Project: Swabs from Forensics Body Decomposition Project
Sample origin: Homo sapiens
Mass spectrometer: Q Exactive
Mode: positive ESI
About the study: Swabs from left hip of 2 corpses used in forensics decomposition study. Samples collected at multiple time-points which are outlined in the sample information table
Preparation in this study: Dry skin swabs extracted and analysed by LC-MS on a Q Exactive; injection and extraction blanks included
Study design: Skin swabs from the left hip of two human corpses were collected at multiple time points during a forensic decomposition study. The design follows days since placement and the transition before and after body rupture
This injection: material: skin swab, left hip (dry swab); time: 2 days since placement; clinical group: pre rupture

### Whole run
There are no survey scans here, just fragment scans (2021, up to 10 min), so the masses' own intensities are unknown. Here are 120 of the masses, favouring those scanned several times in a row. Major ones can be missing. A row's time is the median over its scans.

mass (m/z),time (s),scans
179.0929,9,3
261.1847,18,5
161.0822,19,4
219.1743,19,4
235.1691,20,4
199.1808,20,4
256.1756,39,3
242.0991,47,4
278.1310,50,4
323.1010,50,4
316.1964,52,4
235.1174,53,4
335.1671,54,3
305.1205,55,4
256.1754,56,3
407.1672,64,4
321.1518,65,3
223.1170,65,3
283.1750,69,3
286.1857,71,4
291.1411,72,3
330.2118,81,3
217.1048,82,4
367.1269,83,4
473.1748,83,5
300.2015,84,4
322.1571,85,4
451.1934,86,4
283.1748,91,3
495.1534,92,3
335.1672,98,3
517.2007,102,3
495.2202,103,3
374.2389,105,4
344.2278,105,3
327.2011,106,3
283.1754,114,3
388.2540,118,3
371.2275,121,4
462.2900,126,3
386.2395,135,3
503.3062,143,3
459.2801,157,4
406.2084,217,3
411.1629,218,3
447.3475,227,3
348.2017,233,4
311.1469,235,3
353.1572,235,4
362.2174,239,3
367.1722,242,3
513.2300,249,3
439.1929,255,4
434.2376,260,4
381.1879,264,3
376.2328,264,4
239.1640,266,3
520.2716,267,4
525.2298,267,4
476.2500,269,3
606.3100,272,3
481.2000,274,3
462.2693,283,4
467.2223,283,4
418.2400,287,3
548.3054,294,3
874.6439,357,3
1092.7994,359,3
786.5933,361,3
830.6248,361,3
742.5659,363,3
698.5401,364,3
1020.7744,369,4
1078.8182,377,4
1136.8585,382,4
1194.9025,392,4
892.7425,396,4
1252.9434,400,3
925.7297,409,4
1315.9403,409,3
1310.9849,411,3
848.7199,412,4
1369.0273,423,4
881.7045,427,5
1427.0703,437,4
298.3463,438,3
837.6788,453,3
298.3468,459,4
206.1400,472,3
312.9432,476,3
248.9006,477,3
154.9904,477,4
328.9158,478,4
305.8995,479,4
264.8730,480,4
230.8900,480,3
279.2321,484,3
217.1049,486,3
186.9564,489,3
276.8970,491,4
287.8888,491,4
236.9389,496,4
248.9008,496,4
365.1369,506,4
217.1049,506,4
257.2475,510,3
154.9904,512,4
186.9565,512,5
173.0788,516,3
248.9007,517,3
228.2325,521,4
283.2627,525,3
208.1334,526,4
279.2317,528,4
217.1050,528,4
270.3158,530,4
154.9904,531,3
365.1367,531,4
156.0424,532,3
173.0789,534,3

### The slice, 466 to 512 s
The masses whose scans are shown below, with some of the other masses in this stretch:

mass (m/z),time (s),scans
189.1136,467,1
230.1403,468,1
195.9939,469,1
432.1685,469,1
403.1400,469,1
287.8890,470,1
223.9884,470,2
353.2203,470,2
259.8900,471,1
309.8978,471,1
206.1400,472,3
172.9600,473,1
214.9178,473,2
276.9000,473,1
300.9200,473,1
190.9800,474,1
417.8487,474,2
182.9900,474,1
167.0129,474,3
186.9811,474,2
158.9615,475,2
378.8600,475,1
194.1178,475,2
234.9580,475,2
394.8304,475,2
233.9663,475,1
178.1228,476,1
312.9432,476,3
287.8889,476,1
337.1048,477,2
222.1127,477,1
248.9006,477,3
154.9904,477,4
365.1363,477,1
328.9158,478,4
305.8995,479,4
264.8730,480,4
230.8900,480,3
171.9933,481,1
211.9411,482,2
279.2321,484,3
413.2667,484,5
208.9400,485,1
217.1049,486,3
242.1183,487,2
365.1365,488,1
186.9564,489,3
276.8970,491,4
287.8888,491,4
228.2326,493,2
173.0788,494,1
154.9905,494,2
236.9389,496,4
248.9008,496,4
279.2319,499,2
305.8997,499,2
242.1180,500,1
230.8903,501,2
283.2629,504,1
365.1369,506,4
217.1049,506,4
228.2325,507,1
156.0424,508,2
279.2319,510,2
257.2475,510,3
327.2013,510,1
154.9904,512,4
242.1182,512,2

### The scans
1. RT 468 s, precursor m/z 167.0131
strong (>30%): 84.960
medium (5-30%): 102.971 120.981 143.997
Likely inorganic or metal-containing ion.

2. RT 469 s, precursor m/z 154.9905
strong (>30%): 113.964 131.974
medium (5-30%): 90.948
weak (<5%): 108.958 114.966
Likely inorganic or metal-containing ion.

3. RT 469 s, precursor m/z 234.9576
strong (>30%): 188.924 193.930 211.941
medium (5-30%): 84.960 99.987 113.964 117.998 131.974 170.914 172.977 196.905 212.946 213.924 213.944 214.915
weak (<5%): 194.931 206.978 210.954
Likely inorganic or metal-containing ion.

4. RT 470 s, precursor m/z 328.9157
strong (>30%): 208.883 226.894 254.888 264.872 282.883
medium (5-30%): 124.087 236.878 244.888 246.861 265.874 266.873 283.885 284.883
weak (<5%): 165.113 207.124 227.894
Likely inorganic or metal-containing ion.

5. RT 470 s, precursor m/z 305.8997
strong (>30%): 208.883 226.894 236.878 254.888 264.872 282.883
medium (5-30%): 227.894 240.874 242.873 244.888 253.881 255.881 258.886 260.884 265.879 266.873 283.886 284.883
Likely inorganic or metal-containing ion.

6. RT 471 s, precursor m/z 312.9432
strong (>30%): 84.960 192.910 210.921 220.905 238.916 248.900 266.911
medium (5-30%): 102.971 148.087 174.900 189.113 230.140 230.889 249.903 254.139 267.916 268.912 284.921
Likely inorganic or metal-containing ion.

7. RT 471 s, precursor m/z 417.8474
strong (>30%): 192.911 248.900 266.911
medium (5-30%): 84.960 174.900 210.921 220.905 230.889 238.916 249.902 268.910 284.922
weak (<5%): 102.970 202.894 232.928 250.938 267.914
Likely inorganic or metal-containing ion.

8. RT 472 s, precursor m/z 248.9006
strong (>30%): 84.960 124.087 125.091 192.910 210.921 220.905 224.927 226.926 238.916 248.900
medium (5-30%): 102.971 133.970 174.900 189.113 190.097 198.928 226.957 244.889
Likely inorganic or metal-containing ion.

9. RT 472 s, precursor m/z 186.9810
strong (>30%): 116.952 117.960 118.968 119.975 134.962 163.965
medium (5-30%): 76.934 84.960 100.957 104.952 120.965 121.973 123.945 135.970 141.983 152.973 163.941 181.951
Likely inorganic or metal-containing ion.

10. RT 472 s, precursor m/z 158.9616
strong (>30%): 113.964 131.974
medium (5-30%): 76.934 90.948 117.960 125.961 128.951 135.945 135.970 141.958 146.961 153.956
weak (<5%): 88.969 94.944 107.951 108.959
Likely salt cluster ion.

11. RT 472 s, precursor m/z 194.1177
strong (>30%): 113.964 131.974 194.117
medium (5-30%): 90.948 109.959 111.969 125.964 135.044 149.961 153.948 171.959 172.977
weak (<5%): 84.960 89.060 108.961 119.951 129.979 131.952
Ion formula probably C11H16NO2+. Much of the strong signal is not assigned to this ion.

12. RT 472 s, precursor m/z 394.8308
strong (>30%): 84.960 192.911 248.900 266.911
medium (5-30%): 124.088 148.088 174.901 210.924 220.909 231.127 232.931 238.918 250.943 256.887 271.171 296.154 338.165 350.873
Likely inorganic or metal-containing ion.

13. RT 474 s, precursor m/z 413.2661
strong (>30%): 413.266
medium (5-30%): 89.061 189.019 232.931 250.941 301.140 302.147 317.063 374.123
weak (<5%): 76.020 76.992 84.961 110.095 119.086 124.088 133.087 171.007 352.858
[M+Na]+ of C24H38O4; a weak lead is Diisooctyl phthalate, CC(C)CCCCCOC(=O)c1ccccc1C(=O)OCCCCCC(C)C or something close to it.

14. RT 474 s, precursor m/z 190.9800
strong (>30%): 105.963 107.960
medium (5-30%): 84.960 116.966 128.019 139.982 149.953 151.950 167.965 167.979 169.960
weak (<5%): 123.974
Likely inorganic or metal-containing ion.

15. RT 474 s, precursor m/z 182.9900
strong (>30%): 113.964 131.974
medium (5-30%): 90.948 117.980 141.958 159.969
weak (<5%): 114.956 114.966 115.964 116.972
Likely inorganic or metal-containing ion.

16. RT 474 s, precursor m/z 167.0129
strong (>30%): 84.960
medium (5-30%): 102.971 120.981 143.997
Likely inorganic or metal-containing ion.

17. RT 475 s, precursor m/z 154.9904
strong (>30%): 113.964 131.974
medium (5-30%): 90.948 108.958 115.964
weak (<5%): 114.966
Likely inorganic or metal-containing ion.

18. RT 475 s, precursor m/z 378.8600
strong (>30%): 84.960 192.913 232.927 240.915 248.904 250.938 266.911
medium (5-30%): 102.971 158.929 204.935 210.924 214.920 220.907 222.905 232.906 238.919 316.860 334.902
Likely inorganic or metal-containing ion.

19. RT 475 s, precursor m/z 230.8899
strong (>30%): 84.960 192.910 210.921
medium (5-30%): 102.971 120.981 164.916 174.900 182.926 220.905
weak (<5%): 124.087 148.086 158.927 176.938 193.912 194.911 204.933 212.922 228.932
Likely inorganic or metal-containing ion.

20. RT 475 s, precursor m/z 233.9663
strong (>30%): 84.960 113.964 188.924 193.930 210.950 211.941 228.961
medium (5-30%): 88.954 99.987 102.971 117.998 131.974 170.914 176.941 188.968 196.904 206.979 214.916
Likely inorganic or metal-containing ion.

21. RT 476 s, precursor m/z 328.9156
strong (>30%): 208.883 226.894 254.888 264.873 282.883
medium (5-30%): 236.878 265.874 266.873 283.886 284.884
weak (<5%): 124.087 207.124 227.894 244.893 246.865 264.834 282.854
Likely inorganic or metal-containing ion.

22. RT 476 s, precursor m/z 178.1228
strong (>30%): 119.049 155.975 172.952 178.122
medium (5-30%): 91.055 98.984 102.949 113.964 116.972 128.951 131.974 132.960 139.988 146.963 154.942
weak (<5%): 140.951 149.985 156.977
Ion formula probably C11H16NO+.

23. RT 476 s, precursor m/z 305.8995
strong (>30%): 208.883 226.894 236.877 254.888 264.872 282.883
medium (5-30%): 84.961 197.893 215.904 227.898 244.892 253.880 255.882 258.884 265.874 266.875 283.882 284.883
Likely inorganic or metal-containing ion.

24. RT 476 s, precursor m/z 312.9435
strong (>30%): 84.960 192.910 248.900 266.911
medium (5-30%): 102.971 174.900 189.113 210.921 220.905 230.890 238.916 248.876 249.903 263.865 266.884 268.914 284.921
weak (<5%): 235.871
Likely inorganic or metal-containing ion.

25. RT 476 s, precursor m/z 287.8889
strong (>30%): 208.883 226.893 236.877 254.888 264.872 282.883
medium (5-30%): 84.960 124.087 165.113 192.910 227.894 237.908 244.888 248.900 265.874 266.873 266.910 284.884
Likely inorganic or metal-containing ion.

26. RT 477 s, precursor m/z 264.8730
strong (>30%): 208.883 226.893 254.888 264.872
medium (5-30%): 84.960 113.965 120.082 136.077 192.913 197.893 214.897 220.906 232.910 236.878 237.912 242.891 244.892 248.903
Likely inorganic or metal-containing ion.

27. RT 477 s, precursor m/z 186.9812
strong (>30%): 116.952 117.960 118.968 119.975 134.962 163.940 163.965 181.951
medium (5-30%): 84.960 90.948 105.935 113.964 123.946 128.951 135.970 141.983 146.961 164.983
Likely inorganic or metal-containing ion.

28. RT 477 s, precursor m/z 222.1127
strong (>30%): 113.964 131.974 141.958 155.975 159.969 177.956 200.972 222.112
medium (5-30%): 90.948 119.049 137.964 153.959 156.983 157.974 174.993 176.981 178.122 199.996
Composition C12H16NO3+; not identified further. This scan alone may not settle the call. Much of the strong signal is not assigned to this ion.

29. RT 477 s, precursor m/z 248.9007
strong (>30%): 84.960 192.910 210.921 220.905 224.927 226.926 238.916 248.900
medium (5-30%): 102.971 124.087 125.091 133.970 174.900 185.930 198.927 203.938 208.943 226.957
Likely inorganic or metal-containing ion.

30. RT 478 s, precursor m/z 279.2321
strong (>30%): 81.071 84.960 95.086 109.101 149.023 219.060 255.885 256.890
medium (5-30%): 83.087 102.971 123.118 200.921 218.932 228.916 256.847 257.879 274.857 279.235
Ion formula probably C18H31O2+. Much of the strong signal is not assigned to this ion.

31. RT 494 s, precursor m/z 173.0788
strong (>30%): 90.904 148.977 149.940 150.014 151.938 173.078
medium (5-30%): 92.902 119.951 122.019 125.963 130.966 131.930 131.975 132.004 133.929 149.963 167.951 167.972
Ion formula probably C6H14NaO4+. The call may need more than this one scan. Much of the strong signal is not assigned to this ion.

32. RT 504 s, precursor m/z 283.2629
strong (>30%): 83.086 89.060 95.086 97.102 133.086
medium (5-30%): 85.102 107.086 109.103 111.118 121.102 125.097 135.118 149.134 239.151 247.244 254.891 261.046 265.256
Composition C18H35O2+; not identified further.
Annotated peaks: 83.086 C6H11+ | 85.102 C6H13+ | 95.086 C7H11+ | 97.102 C7H13+ | 107.086 C8H11+ | 111.118 C8H15+ | 121.102 C9H13+ | 125.097 C8H13O+ | 247.244 C18H31+ (loss of 2 H2O)

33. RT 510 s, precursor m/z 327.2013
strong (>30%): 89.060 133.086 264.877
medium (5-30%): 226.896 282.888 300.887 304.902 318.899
Best structure, with high confidence: heptaethylene glycol, OCCOCCOCCOCCOCCOCCOCCO (C14H30O8, [M+H]+). Class: Organooxygen compounds.
Candidates for C14H30O8 [M+H]+, with the chance of each: 92% heptaethylene glycol, OCCOCCOCCOCCOCCOCCOCCO | 8% other
Annotated peaks: 89.060 C4H9O2+

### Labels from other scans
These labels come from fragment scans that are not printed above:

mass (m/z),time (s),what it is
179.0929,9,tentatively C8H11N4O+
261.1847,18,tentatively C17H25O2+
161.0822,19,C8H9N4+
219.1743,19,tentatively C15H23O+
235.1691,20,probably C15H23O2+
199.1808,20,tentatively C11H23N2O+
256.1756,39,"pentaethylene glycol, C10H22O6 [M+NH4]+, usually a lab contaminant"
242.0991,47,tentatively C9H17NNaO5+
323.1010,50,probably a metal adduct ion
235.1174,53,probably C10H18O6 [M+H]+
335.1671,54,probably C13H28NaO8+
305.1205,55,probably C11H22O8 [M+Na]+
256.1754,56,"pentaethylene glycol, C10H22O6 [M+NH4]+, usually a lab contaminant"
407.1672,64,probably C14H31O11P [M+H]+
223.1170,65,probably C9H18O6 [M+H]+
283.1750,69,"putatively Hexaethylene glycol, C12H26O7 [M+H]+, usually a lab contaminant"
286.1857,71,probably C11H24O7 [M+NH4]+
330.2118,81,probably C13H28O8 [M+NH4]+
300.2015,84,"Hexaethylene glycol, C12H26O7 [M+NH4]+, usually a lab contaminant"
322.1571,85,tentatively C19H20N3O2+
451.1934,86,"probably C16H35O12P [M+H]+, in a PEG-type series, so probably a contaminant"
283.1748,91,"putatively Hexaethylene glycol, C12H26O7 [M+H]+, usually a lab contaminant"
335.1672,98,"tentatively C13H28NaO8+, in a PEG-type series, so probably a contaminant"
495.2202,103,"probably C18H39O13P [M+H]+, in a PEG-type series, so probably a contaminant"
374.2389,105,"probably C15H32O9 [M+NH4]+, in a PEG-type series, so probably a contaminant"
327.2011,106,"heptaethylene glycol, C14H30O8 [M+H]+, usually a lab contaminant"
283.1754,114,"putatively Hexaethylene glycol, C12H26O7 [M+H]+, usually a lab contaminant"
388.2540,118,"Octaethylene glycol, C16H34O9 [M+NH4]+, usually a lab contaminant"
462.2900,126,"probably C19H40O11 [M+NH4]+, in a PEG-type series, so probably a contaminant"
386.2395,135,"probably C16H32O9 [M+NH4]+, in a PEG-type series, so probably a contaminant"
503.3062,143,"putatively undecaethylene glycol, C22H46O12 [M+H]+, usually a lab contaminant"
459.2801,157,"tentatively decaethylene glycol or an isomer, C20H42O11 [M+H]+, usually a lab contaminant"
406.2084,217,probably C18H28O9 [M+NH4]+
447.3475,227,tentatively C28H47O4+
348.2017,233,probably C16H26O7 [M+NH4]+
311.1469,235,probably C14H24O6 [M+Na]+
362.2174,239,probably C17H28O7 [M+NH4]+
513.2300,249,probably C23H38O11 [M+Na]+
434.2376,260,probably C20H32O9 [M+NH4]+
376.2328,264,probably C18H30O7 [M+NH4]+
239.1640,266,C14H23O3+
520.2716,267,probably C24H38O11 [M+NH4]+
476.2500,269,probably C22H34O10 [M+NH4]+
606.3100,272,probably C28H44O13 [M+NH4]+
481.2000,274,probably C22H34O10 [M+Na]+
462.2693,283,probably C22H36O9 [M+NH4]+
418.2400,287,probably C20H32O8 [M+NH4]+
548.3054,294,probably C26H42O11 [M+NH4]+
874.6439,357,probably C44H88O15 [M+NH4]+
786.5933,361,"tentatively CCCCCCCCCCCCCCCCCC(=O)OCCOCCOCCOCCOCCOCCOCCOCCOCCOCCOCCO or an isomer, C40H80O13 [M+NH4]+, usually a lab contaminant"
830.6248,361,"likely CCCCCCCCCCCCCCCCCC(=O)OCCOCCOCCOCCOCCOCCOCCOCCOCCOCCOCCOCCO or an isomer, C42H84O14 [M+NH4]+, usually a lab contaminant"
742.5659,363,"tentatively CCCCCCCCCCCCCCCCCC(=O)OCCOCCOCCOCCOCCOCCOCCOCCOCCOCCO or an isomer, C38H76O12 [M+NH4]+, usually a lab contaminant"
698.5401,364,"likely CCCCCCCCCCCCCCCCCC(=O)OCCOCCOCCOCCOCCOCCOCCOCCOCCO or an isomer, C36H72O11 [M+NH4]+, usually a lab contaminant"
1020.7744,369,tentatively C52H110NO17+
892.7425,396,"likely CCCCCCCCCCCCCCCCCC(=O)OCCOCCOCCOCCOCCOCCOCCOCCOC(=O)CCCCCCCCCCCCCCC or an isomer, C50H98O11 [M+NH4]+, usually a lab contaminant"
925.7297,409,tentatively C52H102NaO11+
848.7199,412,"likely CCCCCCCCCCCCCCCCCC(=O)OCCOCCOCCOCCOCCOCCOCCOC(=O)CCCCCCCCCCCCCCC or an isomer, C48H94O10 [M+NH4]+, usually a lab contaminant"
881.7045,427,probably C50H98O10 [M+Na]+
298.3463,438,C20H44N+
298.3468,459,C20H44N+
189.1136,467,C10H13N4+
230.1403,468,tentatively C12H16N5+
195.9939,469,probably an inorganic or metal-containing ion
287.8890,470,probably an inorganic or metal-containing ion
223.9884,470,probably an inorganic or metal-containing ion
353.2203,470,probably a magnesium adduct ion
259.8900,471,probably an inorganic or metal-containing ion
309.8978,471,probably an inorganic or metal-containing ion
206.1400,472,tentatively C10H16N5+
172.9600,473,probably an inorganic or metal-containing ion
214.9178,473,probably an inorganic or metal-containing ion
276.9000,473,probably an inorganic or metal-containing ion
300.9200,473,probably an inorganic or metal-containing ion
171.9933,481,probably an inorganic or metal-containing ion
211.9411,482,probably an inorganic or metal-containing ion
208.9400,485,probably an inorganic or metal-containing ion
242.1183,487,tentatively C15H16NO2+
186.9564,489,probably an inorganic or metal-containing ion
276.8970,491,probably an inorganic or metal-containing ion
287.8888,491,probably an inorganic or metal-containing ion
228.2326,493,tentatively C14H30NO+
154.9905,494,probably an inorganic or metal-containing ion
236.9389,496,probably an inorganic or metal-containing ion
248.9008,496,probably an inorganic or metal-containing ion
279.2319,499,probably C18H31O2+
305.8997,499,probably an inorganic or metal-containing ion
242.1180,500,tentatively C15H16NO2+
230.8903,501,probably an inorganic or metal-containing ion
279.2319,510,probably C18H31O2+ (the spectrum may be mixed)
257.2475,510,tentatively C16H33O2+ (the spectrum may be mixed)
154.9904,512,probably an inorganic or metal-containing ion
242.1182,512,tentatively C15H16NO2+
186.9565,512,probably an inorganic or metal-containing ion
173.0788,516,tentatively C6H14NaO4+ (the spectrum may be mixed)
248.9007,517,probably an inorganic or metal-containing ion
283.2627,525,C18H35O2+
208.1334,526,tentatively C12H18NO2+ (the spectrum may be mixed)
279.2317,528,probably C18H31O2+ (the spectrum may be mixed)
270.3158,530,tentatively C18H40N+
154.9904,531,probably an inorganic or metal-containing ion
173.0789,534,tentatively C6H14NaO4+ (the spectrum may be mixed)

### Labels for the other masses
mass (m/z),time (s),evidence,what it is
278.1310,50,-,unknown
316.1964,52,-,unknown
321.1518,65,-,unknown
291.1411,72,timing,probably [M+Na]+ of the molecule that gives 286.1857 (C11H24O7)
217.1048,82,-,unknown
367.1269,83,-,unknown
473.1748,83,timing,"probably [M+Na]+ of the molecule that gives 451.1934 (C16H35O12P), in a PEG-type series, so probably a contaminant"
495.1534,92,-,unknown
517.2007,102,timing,"probably [M+Na]+ of the molecule that gives 495.2202 (C18H39O13P), in a PEG-type series, so probably a contaminant"
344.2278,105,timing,"probably [M+NH4]+ of the molecule that gives 327.2011 (heptaethylene glycol), usually a lab contaminant"
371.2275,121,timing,"probably [M+H]+ of the molecule that gives 388.2540 (Octaethylene glycol), usually a lab contaminant"
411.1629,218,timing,probably [M+Na]+ of the molecule that gives 406.2084 (C18H28O9)
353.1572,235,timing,probably [M+Na]+ of the molecule that gives 348.2017 (C16H26O7)
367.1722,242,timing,probably [M+Na]+ of the molecule that gives 362.2174 (C17H28O7)
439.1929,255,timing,probably [M+Na]+ of the molecule that gives 434.2376 (C20H32O9)
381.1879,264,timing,probably [M+Na]+ of the molecule that gives 376.2328 (C18H30O7)
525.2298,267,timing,probably [M+Na]+ of the molecule that gives 520.2716 (C24H38O11)
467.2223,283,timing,probably [M+Na]+ of the molecule that gives 462.2693 (C22H36O9)
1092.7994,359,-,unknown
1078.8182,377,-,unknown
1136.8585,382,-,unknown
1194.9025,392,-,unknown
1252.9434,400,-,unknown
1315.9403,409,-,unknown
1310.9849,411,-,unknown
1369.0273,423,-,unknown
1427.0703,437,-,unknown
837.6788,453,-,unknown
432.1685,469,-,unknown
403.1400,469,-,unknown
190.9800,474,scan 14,probably an inorganic or metal-containing ion
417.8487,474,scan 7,probably an inorganic or metal-containing ion
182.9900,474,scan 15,probably an inorganic or metal-containing ion
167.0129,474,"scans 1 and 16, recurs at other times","probably an inorganic or metal-containing ion (perhaps background, or a peak's tail)"
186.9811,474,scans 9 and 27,probably an inorganic or metal-containing ion
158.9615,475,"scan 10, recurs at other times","probably a salt cluster ion (perhaps background, or a peak's tail)"
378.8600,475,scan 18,probably an inorganic or metal-containing ion
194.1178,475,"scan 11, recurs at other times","tentatively C11H16NO2+ (the spectrum may be mixed) (perhaps background, or a peak's tail)"
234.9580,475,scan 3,probably an inorganic or metal-containing ion
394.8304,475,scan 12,probably an inorganic or metal-containing ion
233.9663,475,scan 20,probably an inorganic or metal-containing ion
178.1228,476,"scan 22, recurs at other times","tentatively C11H16NO+ (perhaps background, or a peak's tail)"
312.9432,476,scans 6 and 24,probably an inorganic or metal-containing ion
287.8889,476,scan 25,probably an inorganic or metal-containing ion
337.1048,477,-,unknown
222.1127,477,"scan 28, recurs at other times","probably C12H16NO3+ (the spectrum may be mixed) (perhaps background, or a peak's tail)"
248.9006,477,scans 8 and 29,probably an inorganic or metal-containing ion
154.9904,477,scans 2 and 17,probably an inorganic or metal-containing ion
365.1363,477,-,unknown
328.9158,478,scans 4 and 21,probably an inorganic or metal-containing ion
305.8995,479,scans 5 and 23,probably an inorganic or metal-containing ion
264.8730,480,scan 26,probably an inorganic or metal-containing ion
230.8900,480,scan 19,probably an inorganic or metal-containing ion
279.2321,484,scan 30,tentatively C18H31O2+ (the spectrum may be mixed)
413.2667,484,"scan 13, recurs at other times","tentatively Diisooctyl phthalate or an isomer, C24H38O4 [M+Na]+, usually a lab contaminant (perhaps background, or a peak's tail)"
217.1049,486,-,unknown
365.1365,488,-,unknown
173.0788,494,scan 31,tentatively C6H14NaO4+ (the spectrum may be mixed)
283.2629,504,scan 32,C18H35O2+
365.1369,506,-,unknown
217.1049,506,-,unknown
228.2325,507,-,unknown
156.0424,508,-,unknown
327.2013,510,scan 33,"heptaethylene glycol, C14H30O8 [M+H]+, usually a lab contaminant"
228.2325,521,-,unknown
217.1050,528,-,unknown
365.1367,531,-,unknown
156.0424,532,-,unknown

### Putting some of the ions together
- At 71 s, 2 masses probably come from one molecule, C11H24O7: 286.1857 [M+NH4]+ and 291.1411 [M+Na]+.
- At 86 s, 2 masses probably come from one molecule, C16H35O12P, in a PEG-type series, so probably a contaminant: 451.1934 [M+H]+ and 473.1748 [M+Na]+.
- At 103 s, 2 masses probably come from one molecule, C18H39O13P, in a PEG-type series, so probably a contaminant: 495.2202 [M+H]+ and 517.2007 [M+Na]+.
- At 106 s, 2 masses probably come from one molecule, heptaethylene glycol (C14H30O8), usually a lab contaminant: 327.2011 [M+H]+ and 344.2278 [M+NH4]+.
- At 118 s, 2 masses probably come from one molecule, Octaethylene glycol (C16H34O9), usually a lab contaminant: 388.2540 [M+NH4]+ and 371.2275 [M+H]+.
- At 217 s, 2 masses probably come from one molecule, C18H28O9: 406.2084 [M+NH4]+ and 411.1629 [M+Na]+.
- At 233 s, 2 masses probably come from one molecule, C16H26O7: 348.2017 [M+NH4]+ and 353.1572 [M+Na]+.
- At 239 s, 2 masses probably come from one molecule, C17H28O7: 362.2174 [M+NH4]+ and 367.1722 [M+Na]+.
- At 260 s, 2 masses probably come from one molecule, C20H32O9: 434.2376 [M+NH4]+ and 439.1929 [M+Na]+.
- At 264 s, 2 masses probably come from one molecule, C18H30O7: 376.2328 [M+NH4]+ and 381.1879 [M+Na]+.
- At 267 s, 2 masses probably come from one molecule, C24H38O11: 520.2716 [M+NH4]+ and 525.2298 [M+Na]+.
- At 283 s, 2 masses probably come from one molecule, C22H36O9: 462.2693 [M+NH4]+ and 467.2223 [M+Na]+.